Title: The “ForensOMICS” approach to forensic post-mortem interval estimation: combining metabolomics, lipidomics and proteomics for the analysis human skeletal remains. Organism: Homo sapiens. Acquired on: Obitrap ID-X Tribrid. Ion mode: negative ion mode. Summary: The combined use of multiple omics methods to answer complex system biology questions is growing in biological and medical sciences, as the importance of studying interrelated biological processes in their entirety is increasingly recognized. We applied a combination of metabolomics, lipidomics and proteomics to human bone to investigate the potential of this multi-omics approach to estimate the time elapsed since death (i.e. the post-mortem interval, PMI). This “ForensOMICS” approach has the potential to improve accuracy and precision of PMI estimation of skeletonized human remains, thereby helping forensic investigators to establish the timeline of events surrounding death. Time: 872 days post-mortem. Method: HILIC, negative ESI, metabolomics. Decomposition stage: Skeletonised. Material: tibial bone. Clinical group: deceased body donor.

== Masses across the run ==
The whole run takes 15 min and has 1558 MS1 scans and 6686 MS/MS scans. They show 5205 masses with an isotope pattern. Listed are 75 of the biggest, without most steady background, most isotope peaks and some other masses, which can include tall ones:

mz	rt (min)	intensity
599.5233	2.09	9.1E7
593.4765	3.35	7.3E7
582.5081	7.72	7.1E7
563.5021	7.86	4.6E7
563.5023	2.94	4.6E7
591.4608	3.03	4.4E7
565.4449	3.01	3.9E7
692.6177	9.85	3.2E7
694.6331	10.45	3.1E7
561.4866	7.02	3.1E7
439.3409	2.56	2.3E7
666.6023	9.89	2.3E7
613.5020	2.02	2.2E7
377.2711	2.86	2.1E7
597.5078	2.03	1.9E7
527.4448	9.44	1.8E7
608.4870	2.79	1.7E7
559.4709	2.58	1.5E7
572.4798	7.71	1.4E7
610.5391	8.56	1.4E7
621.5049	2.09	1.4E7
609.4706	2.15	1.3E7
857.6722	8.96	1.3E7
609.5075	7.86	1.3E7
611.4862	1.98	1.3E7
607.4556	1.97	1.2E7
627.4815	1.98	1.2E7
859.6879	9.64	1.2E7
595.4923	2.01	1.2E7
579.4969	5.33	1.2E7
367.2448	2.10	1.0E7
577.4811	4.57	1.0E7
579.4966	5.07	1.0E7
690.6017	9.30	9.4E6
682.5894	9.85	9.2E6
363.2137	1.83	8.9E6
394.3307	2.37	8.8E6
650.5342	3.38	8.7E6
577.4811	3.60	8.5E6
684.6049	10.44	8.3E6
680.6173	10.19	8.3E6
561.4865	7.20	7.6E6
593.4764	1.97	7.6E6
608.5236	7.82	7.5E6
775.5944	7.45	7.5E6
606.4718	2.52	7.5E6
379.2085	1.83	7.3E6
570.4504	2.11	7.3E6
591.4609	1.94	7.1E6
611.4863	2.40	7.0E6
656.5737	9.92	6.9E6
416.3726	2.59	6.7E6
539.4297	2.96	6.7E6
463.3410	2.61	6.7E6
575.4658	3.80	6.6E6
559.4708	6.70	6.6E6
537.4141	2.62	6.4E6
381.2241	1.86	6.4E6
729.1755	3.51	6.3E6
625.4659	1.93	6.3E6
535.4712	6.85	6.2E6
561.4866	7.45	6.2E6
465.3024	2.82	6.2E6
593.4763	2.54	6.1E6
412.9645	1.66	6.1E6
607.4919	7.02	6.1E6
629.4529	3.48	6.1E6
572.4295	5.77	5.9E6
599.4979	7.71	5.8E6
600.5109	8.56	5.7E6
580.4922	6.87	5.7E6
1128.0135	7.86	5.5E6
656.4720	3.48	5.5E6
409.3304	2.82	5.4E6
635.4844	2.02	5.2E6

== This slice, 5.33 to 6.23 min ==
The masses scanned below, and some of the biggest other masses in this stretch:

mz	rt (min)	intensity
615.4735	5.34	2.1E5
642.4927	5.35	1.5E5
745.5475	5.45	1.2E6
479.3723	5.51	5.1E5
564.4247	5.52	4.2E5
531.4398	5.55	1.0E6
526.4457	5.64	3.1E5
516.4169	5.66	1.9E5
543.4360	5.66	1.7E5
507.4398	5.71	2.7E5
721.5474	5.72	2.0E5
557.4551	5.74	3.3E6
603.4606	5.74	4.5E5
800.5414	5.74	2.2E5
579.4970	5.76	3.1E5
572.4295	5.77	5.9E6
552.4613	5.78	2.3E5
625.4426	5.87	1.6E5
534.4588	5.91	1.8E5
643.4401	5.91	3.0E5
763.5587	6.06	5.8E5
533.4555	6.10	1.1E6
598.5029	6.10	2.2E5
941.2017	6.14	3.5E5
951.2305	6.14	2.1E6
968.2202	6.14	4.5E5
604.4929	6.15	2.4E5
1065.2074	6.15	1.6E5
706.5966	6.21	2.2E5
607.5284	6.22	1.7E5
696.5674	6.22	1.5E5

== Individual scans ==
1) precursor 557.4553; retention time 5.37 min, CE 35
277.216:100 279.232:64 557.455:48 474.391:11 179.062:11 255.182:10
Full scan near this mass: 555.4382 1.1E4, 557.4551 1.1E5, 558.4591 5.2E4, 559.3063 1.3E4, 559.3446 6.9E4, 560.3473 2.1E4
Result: Tentative composition C36H61O4-.
Annotated peaks: 277.216 C18H29O2-; 279.232 C18H31O2-; 557.455 C36H61O4- precursor

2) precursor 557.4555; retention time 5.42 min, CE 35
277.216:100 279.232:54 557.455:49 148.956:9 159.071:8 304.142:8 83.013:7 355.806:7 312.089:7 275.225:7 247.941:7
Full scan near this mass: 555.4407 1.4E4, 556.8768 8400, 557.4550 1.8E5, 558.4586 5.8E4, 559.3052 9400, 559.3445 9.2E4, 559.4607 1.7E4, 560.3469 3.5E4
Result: Tentative composition C36H61O4-.
Annotated peaks: 83.013 C4H3O2-; 277.216 C18H29O2-; 279.232 C18H31O2-; 557.455 C36H61O4- precursor

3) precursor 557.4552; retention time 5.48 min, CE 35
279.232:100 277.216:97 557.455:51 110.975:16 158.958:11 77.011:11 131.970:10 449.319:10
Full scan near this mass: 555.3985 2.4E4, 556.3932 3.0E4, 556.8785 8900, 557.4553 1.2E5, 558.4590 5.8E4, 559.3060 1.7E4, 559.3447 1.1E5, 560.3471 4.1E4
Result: Tentative composition C36H61O4-.
Annotated peaks: 277.216 C18H29O2-; 279.232 C18H31O2-; 557.455 C36H61O4- precursor

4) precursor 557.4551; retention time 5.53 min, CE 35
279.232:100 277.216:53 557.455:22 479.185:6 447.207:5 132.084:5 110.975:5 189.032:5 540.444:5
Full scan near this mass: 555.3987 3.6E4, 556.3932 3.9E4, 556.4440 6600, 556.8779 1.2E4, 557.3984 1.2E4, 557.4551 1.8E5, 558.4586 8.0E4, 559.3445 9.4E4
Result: Tentative composition C36H61O4-.
Annotated peaks: 277.216 C18H29O2-; 279.232 C18H31O2-; 557.455 C36H61O4- precursor

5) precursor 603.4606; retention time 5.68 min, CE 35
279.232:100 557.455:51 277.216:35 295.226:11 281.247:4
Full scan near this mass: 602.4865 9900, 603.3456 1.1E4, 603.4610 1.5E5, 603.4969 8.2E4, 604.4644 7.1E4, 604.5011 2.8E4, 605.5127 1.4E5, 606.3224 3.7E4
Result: Composition C37H63O6-; not identified further.
Annotated peaks: 277.216 C18H29O2-; 279.232 C18H31O2-; 281.247 C18H33O2-; 295.226 C18H31O3-; 557.455 C36H61O4-

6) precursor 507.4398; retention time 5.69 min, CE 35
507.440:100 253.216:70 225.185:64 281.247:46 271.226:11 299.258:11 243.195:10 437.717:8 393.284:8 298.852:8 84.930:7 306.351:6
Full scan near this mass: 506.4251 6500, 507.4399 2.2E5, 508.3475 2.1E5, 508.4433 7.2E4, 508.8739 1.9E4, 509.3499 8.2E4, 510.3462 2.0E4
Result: Composition C32H59O4-; not identified further. Class: Fatty Acyls.
Annotated peaks: 225.185 C14H25O2-; 243.195 C14H27O3-; 253.216 C16H29O2-; 271.226 C16H31O3-; 281.247 C18H33O2-; 299.258 C18H35O3-; 507.440 C32H59O4- precursor

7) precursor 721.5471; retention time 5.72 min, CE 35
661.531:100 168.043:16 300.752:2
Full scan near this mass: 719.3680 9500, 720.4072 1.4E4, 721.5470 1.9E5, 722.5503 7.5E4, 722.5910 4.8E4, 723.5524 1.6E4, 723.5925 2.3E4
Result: Fragments are those of a sphingomyelin. Mass fits SM 32:0;O2, C37H77N2O6P, as [M+HCOO]-.

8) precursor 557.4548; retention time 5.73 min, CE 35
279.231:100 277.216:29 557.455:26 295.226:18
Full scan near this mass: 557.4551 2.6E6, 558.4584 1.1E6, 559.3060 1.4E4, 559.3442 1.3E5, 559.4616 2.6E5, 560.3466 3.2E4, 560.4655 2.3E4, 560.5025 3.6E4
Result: Composition C36H61O4-; not identified further.
Annotated peaks: 277.216 C18H29O2-; 279.231 C18H31O2-; 295.226 C18H31O3-; 557.455 C36H61O4- precursor

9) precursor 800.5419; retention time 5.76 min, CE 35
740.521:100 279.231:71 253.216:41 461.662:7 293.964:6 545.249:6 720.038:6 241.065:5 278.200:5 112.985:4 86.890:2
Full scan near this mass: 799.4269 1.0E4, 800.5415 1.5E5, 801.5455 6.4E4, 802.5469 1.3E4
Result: Level 3: PC 16:1_18:2 | C42H78NO8P | [M+HCOO]-. Double-bond positions are not determined.
Annotated peaks: 253.216 C16H29O2-; 279.231 C18H31O2-; 293.964 C7H5NO10P-; 545.249 C26H42O10P-; 740.521 C41H75NO8P-

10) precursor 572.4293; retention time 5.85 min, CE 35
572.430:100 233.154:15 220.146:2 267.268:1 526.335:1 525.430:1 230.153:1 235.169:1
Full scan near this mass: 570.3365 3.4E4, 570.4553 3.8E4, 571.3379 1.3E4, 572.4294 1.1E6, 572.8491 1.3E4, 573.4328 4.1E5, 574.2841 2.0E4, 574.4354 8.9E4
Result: Tentative composition C35H58NO5-.
Annotated peaks: 230.153 C15H20NO-; 233.154 C15H21O2-; 235.169 C15H23O2-; 267.268 C18H35O-; 572.430 C35H58NO5- precursor

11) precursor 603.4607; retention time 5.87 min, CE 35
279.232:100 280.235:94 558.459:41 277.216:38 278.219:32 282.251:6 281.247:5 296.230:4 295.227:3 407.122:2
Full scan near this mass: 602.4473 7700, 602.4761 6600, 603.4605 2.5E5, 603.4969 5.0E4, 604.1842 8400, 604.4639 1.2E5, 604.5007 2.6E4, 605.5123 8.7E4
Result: Tentative composition C37H63O6-.
Annotated peaks: 277.216 C18H29O2-; 279.232 C18H31O2-; 281.247 C18H33O2-

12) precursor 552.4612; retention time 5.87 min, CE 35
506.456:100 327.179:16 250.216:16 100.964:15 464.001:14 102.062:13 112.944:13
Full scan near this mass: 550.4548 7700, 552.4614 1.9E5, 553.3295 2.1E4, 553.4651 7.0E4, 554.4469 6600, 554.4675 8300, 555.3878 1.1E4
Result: Tentative composition C33H62NO5-.
Annotated peaks: 250.216 C16H28NO-; 506.456 C32H60NO3-

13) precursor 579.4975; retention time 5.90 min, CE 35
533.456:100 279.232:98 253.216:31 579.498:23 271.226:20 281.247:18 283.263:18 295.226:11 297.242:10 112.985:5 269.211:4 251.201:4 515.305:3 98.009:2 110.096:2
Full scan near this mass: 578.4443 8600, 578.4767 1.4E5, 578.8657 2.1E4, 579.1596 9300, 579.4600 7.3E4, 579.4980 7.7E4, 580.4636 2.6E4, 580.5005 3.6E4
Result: C36H67O5-; most likely C36H68O5 as [M-H]-. No structure assigned.
Annotated peaks: 253.216 C16H29O2-; 269.211 C16H29O3-; 271.226 C16H31O3-; 279.232 C18H31O2-; 281.247 C18H33O2-; 283.263 C18H35O2-; 295.226 C18H31O3-; 297.242 C18H33O3-; 533.456 C34H61O4-; 579.498 C36H67O5- precursor
Candidates for C36H68O5 [M-H]-, with the chance of each: 12-[(Z,12R)-12-hydroxyoctadec-9-enoyl]oxyoctadecanoic acid, CCCCCCC(O)CC=CCCCCCCCC(=O)OC(CCCCCC)CCCCCCCCCCC(=O)O 0.10; [(Z,12R)-12-hydroxyoctadec-9-enoyl] 12-hydroxyoctadecanoate, CCCCCCC(O)CC=CCCCCCCCC(=O)OC(=O)CCCCCCCCCCC(O)CCCCCC 0.03; other 0.87

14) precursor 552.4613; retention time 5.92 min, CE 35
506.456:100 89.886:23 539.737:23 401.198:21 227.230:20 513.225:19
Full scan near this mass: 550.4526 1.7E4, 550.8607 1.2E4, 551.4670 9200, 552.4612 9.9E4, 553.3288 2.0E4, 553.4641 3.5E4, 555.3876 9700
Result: Tentative composition C33H62NO5-. Much of the strong signal is not assigned to this ion.

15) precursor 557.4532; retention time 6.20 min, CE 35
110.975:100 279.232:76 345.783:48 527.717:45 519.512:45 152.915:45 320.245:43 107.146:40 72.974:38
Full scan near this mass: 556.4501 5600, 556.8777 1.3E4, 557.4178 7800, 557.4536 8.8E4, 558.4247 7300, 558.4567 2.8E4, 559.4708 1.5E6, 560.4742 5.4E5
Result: Composition C36H61O4-; not identified further. This scan alone may not settle the call. Much of the strong signal is not assigned to this ion.

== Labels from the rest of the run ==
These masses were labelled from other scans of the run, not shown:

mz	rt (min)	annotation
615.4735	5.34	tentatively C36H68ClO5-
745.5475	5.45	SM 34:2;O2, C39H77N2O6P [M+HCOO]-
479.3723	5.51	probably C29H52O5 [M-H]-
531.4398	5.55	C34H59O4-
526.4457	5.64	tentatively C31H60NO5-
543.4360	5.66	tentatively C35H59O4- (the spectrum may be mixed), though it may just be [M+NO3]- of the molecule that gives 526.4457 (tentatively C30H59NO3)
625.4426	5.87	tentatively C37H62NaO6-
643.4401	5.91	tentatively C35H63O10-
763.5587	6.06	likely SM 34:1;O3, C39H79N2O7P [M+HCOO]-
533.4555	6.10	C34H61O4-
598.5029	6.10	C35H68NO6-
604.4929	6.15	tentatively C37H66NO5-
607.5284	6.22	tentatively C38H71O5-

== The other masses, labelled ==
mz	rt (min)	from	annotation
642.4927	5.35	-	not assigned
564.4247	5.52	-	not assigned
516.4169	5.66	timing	probably [M+Cl]- of the molecule that gives 526.4457 (tentatively C30H59NO3)
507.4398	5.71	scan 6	C32H59O4-
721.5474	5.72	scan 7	SM 32:0;O2, C37H77N2O6P [M+HCOO]-
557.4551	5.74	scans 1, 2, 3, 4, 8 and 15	tentatively C36H61O4-
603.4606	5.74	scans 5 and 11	C37H63O6-
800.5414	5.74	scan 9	PC 16:1_18:2, C42H78NO8P [M+HCOO]-
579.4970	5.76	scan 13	probably C36H68O5 [M-H]-
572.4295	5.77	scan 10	tentatively C35H58NO5-
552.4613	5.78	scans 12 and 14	tentatively C33H62NO5-
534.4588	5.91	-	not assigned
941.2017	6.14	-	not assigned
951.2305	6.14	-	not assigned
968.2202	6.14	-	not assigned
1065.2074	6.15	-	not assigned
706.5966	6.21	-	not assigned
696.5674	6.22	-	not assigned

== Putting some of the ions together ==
- At 5.64 min, 2 masses probably come from one molecule, C30H59NO3: 526.4457 [M+HCOO]- and 516.4169 [M+Cl]-.